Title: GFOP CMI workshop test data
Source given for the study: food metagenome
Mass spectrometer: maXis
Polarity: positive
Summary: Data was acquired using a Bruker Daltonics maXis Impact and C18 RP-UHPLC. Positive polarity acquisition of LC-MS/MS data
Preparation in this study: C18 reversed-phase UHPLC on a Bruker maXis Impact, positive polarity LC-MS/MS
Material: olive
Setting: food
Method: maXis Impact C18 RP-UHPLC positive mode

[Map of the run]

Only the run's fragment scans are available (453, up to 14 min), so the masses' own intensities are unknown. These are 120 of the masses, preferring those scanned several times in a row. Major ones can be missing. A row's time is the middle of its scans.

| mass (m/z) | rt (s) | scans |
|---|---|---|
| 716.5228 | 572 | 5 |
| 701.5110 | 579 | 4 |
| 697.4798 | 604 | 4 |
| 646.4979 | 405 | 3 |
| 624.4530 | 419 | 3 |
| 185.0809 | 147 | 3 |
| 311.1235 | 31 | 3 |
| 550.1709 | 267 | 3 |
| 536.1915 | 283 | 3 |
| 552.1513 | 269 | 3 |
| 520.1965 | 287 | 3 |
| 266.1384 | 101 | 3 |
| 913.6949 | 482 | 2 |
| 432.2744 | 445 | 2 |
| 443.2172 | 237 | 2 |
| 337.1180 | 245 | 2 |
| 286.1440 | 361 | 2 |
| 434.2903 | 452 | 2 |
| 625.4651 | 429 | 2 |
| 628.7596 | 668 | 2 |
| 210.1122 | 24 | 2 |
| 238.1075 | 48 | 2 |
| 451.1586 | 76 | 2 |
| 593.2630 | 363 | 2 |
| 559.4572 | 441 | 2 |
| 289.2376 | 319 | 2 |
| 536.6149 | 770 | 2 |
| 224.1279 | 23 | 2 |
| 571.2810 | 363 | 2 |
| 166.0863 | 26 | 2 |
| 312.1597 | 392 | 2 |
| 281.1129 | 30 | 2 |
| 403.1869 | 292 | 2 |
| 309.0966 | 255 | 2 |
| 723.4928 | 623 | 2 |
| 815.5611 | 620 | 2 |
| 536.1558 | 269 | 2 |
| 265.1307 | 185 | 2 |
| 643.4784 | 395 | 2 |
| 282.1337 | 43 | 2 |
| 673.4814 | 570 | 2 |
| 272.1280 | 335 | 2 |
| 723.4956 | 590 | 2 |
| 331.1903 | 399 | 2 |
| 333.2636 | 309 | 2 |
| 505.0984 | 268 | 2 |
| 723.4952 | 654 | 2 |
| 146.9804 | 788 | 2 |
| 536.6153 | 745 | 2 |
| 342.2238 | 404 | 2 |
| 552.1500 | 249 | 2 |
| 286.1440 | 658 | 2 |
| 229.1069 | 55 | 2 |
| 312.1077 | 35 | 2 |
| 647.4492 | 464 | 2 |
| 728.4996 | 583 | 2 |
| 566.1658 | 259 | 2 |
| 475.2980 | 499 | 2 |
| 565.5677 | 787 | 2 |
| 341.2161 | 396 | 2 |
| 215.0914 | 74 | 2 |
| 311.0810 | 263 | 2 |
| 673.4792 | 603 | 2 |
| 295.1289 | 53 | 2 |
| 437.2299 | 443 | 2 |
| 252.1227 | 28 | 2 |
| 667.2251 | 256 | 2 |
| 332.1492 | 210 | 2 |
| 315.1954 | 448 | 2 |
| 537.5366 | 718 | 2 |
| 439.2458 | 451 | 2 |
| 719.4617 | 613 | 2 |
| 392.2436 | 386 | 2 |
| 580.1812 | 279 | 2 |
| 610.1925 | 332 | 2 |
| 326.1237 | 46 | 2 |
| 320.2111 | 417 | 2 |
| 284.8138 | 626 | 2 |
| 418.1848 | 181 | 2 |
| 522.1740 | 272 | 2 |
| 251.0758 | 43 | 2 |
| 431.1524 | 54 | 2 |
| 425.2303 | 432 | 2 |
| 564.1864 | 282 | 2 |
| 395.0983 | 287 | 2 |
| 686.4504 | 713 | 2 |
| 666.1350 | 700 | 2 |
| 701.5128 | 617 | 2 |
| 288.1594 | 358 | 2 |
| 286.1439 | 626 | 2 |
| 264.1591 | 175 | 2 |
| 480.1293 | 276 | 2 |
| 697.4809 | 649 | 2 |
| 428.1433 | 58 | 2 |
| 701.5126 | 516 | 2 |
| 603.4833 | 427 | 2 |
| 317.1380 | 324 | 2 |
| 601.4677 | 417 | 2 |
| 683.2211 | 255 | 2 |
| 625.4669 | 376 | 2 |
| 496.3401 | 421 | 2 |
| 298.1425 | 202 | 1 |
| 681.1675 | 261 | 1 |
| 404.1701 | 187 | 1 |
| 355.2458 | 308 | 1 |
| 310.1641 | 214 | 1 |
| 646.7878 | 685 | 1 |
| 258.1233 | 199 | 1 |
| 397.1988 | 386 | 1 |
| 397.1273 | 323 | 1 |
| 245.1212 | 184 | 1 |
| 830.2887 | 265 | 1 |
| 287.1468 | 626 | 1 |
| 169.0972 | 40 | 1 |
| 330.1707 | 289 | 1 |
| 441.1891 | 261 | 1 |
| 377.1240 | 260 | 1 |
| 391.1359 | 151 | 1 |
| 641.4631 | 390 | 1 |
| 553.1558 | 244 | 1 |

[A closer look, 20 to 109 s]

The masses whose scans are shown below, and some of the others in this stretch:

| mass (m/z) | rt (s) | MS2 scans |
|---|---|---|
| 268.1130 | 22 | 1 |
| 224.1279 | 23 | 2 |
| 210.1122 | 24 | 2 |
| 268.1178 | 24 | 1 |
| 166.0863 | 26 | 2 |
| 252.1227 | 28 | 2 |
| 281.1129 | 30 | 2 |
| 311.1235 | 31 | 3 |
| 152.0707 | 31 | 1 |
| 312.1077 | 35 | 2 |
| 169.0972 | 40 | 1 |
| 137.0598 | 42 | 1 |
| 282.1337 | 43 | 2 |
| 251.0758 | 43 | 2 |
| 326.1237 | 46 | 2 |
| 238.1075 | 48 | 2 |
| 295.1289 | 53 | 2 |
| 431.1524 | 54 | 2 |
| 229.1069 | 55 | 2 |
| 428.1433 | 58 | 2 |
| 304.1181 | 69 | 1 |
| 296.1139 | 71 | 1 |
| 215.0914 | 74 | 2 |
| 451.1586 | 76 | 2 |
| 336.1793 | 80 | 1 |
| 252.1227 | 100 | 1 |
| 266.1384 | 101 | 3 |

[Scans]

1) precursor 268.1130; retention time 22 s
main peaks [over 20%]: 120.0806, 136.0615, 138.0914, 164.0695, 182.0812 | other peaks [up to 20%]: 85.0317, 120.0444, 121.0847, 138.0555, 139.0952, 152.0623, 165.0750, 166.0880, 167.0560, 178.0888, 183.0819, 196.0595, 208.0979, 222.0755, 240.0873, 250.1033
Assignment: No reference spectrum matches. Formula: undetermined. Low-mass fragments fit 167.0560 C6H7N4O2+, 138.0914 C8H12NO+, 138.0555 C7H8NO2+, 136.0615 C5H6N5+, 120.0806 C8H10N+. Commonly read as 136.0615 (protonated adenine), 120.0806 (phenylalanine immonium), though other structures fit.

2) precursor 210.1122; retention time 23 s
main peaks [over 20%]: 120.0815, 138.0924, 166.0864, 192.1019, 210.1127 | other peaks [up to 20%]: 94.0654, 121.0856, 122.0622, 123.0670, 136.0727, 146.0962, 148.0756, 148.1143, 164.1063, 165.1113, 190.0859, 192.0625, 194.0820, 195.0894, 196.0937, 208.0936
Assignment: Likely formula C11H15NO3 ([M+H]+, ion C11H16NO3+).
Structure candidates for C11H15NO3 [M+H]+, most likely first:
  4-[bis(2-hydroxyethyl)amino]benzaldehyde, O=Cc1ccc(N(CCO)CCO)cc1, p=0.14
  other, p=0.86
Peaks:
  94.0654 C6H8N+ (C5H8O3 lost)
  120.0815 C8H10N+ (C3H6O3 lost)
  123.0670 C7H9NO+•
  138.0924 C8H12NO+ (C3H4O2 lost)
  146.0962 C10H12N+ (CH2O2 + H2O lost)
  148.0756 C9H10NO+ (C2H6O2 lost)
  164.1063 C10H14NO+ (CH2O2 lost)
  166.0864 C9H12NO2+ (C2H4O lost)
  192.1019 C11H14NO2+ (H2O lost)
  194.0820 C10H12NO3+ (CH4 lost)
  195.0894 C10H13NO3+•
  210.1127 C11H16NO3+ precursor

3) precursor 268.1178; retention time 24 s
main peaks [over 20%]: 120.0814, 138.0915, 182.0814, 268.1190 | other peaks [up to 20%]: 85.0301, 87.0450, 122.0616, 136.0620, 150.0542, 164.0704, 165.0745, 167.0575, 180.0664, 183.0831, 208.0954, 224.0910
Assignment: Likely formula C13H17NO5 ([M+H]+, ion C13H18NO5+).
Peaks:
  87.0450 C4H7O2+ (C9H11NO3 lost)
  120.0814 C8H10N+ (C5H8O5 lost)
  138.0915 C8H12NO+ (C5H6O4 lost)
  150.0542 C8H8NO2+ (C5H10O3 lost)
  164.0704 C9H10NO2+ (C4H8O3 lost)
  180.0664 C9H10NO3+ (C4H8O2 lost)
  182.0814 C9H12NO3+ (C4H6O2 lost)
  224.0910 C11H14NO4+ (C2H4O lost)
  268.1190 C13H18NO5+ precursor

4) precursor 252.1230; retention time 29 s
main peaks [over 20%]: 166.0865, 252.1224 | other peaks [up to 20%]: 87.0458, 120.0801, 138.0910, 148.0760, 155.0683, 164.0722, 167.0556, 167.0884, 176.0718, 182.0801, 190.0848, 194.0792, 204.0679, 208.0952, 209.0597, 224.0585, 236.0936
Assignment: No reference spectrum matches. Tentative formulas, best first: C13H18NO4+, score 0.28. Low-mass fragments fit 166.0865 C9H12NO2+, 138.0910 C8H12NO+.

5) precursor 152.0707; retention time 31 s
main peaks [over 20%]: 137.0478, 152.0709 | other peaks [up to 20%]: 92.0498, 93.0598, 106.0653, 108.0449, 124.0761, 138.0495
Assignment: [M+H]+ of C8H9NO2; best candidate, uncertain: 4-(Methylamino)benzoic acid, CNc1ccc(C(=O)O)cc1. Likely class: Benzene and substituted derivatives.
Structure candidates for C8H9NO2 [M+H]+, most likely first:
  4-(Methylamino)benzoic acid, CNc1ccc(C(=O)O)cc1, p=0.55
  3-(methylamino)benzoic acid, CNc1cccc(C(=O)O)c1, p=0.09
  2-ethylisonicotinic acid, CCc1cc(C(=O)O)ccn1, p=0.09
  other, p=0.27
Peaks:
  92.0498 C6H6N+ (C2H4O2 lost)
  106.0653 C7H8N+ (CH2O2 lost)
  108.0449 C6H6NO+ (C2H4O lost)
  124.0761 C7H10NO+ (CO lost)
  152.0709 C8H10NO2+ precursor

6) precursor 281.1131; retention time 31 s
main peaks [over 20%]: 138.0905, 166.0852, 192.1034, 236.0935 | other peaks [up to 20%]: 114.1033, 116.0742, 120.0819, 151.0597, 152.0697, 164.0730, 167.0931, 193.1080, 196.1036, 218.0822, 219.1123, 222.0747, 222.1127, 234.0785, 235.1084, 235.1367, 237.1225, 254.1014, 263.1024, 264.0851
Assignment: Tentative composition C13H17N2O5+. The call may need more than this one scan.

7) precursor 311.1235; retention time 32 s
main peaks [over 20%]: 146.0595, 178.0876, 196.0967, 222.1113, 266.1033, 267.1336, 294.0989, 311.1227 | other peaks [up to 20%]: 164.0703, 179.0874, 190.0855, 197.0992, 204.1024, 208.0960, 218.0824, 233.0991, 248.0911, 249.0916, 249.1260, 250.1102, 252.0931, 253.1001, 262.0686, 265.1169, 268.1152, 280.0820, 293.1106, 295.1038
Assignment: Tentative composition C14H19N2O6+. The call may need more than this one scan.
Peaks:
  146.0595 C9H8NO+ (C5H11NO5 lost)
  164.0703 C9H10NO2+ (C5H9NO4 lost)
  190.0855 C11H12NO2+ (C3H7NO4 lost)
  196.0967 C10H14NO3+ (C4H5NO3 lost)
  204.1024 C12H14NO2+ (C2H5NO4 lost)
  208.0960 C11H14NO3+ (C3H5NO3 lost)
  248.0911 C13H14NO4+ (CH5NO2 lost)
  266.1033 C13H16NO5+ (CH3NO lost)
  267.1336 C13H19N2O4+ (CO2 lost)
  280.0820 C13H14NO6+ (CH5N lost)
  311.1227 C14H19N2O6+ precursor

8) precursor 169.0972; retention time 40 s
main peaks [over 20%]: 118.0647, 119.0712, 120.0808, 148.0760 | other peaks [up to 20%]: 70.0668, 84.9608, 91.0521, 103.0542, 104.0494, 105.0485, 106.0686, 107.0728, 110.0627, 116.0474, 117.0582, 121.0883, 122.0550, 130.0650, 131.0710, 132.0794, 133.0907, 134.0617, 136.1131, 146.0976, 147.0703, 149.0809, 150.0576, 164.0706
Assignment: Tentative composition C8H13N2O2+. Much of the strong signal is not assigned to this ion.

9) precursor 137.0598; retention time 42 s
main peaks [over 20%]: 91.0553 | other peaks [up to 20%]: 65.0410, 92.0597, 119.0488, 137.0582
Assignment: Tentative composition C8H9O2+. The call may need more than this one scan.

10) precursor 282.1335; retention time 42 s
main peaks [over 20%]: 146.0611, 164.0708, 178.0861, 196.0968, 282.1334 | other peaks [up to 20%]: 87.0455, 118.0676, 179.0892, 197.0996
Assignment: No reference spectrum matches. Tentative formulas, best first: C14H20NO5+, score 0.75. If C14H20NO5+: fragment formulas: 196.0968 C10H14NO3+, 178.0861 C10H12NO2+, 164.0708 C9H10NO2+.

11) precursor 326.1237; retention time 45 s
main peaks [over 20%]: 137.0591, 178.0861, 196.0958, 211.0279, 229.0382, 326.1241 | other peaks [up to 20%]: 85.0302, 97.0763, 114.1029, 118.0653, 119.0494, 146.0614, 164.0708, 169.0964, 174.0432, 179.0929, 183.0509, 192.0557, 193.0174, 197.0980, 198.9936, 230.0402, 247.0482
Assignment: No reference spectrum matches. Formula: undetermined. Precursor loses C6H10O5 to 164.0708, C6H12O6 to 146.0614. Low-mass fragments fit 118.0653 C8H8N+, 114.1029 C5H12N3+.

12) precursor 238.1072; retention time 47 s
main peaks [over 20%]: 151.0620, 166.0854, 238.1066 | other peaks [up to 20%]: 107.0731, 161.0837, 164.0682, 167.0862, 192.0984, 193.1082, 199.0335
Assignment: Tentative composition C12H16NO4+. Another ion of the same compound would help confirm this.
Peaks:
  151.0620 C8H9NO2+•
  166.0854 C9H12NO2+ (C3H4O2 lost)
  238.1066 C12H16NO4+ precursor

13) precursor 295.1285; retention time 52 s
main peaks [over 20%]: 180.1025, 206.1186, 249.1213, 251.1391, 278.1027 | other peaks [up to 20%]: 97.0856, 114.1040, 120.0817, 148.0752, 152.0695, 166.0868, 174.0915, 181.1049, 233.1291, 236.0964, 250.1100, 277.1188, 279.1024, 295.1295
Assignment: Likely formula C14H18N2O5 ([M+H]+, ion C14H19N2O5+). Likely class: Carboxylic acids and derivatives.
Structure candidates for C14H18N2O5 [M+H]+, most likely first:
  Aspartame, COC(=O)C(Cc1ccccc1)NC(=O)C(N)CC(=O)O, p=0.10
  other, p=0.90
Peaks:
  120.0817 C8H10N+ (C6H9NO5 lost)
  148.0752 C9H10NO+ (C5H9NO4 lost)
  166.0868 C9H12NO2+ (C5H7NO3 lost)
  174.0915 C11H12NO+ (C3H7NO4 lost)
  180.1025 C10H14NO2+ (C4H5NO3 lost)
  206.1186 C12H16NO2+ (C2H3NO3 lost)
  233.1291 C13H17N2O2+ (CH2O3 lost)
  251.1391 C13H19N2O3+ (CO2 lost)
  277.1188 C14H17N2O4+ (H2O lost)
  278.1027 C14H16NO5+ (NH3 lost)
  295.1295 C14H19N2O5+ precursor

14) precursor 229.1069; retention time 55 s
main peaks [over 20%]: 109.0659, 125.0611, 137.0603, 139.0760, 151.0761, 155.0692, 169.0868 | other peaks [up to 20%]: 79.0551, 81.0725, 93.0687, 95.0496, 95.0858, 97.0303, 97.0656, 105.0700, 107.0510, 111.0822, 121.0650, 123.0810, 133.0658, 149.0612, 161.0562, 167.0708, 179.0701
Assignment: Tentative composition C11H17O5+. The call may need more than this one scan.

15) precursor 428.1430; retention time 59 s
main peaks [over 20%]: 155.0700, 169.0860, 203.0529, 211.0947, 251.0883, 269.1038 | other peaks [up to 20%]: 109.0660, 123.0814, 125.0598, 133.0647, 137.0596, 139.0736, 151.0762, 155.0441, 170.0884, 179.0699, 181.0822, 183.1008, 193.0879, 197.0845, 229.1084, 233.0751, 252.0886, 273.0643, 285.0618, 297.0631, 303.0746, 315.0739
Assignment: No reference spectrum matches. Formula: undetermined. Low-mass fragments fit 155.0700 C8H11O3+, 125.0598 C7H9O2+.

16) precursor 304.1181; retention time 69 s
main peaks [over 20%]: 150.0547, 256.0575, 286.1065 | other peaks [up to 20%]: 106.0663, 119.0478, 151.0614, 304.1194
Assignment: Tentative composition C16H18NO5+.
Peaks:
  150.0547 C8H8NO2+ (C8H10O3 lost)
  304.1194 C16H18NO5+ precursor

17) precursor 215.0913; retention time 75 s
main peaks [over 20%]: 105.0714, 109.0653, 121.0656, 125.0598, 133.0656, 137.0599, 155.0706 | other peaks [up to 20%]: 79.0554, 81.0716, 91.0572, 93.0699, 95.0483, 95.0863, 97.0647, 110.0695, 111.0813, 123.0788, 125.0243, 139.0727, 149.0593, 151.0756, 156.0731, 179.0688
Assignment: Likely formula C10H14O5 ([M+H]+, ion C10H15O5+).
Peaks:
  93.0699 C7H9+ (C3H6O5 lost)
  95.0483 C6H7O+ (C4H8O4 lost)
  95.0863 C7H11+ (C3H4O5 lost)
  97.0647 C6H9O+ (C4H6O4 lost)
  109.0653 C7H9O+ (C3H6O4 lost)
  111.0813 C7H11O+ (C3H4O4 lost)
  121.0656 C8H9O+ (C2H6O4 lost)
  125.0243 C6H5O3+ (C4H10O2 lost)
  125.0598 C7H9O2+ (C3H6O3 lost)
  133.0656 C9H9O+
  149.0593 C9H9O2+
  151.0756 C9H11O2+ (CH2O2 + H2O lost)
  155.0706 C8H11O3+ (C2H4O2 lost)

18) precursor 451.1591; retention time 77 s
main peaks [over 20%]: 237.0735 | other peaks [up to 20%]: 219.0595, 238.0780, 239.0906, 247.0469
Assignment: Elutes with scan 17, and together they fit one molecule, C10H14O5, as [M+H]+ there and [2M+Na]+ here. So this ion is probably C20H28NaO10+.
Peaks:
  237.0735 C10H14NaO5+
  239.0906 C12H15O5+

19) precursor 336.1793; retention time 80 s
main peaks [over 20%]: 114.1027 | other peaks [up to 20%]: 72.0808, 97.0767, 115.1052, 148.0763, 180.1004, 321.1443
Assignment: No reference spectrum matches. Formula: undetermined. Low-mass fragments fit 114.1027 C5H12N3+, 72.0808 C4H10N+.

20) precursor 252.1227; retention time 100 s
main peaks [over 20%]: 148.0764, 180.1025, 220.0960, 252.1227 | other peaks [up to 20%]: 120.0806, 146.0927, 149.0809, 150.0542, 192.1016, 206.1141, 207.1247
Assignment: Ion formula C13H18NO4+; adduct and structure open.
Peaks:
  120.0806 C8H10N+ (C5H8O4 lost)
  148.0764 C9H10NO+ (C4H8O3 lost)
  150.0542 C8H8NO2+ (C5H10O2 lost)
  180.1025 C10H14NO2+ (C3H4O2 lost)
  192.1016 C11H14NO2+ (C2H4O2 lost)
  207.1247 C12H17NO2+•
  220.0960 C12H14NO3+ (CH4O lost)
  252.1227 C13H18NO4+ precursor

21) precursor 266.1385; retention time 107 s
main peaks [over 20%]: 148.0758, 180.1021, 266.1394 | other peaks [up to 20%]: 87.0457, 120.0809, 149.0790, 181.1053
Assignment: Ion formula C14H20NO4+; adduct and structure open.
Peaks:
  120.0809 C8H10N+ (C6H10O4 lost)
  148.0758 C9H10NO+ (C5H10O3 lost)
  180.1021 C10H14NO2+ (C4H6O2 lost)
  266.1394 C14H20NO4+ precursor

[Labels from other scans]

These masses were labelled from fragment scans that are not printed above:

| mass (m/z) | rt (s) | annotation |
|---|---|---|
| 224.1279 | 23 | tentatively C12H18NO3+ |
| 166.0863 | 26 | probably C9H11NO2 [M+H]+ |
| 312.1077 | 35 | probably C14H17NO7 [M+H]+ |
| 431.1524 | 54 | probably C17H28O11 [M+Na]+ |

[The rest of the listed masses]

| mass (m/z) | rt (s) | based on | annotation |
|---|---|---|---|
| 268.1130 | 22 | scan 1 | not assigned |
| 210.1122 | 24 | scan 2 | probably C11H15NO3 [M+H]+ |
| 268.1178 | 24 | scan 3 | probably C13H17NO5 [M+H]+ |
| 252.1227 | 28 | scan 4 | not assigned |
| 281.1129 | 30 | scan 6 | tentatively C13H17N2O5+ |
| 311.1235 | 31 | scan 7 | tentatively C14H19N2O6+ |
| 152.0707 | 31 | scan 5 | tentatively 4-(Methylamino)benzoic acid, C8H9NO2 [M+H]+ |
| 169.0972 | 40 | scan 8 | tentatively C8H13N2O2+ (the spectrum may be mixed) |
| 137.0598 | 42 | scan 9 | tentatively C8H9O2+ |
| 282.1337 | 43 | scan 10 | not assigned |
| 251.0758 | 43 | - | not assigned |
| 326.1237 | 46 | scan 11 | not assigned |
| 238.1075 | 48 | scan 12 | tentatively C12H16NO4+ |
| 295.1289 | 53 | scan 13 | probably C14H18N2O5 [M+H]+ |
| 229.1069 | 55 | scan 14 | tentatively C11H17O5+ |
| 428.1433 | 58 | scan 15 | not assigned |
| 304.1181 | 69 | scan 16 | tentatively C16H18NO5+ |
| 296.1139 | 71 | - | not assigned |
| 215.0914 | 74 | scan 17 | probably C10H14O5 [M+H]+ |
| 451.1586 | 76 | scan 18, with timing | probably [2M+Na]+ of the molecule that gives 215.0914 (C10H14O5) |
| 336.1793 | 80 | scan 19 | not assigned |
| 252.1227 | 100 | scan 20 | C13H18NO4+ |
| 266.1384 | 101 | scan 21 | C14H20NO4+ |

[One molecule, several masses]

- At 74 s, 2 masses probably come from one molecule, C10H14O5: 215.0914 [M+H]+ and 451.1586 [2M+Na]+.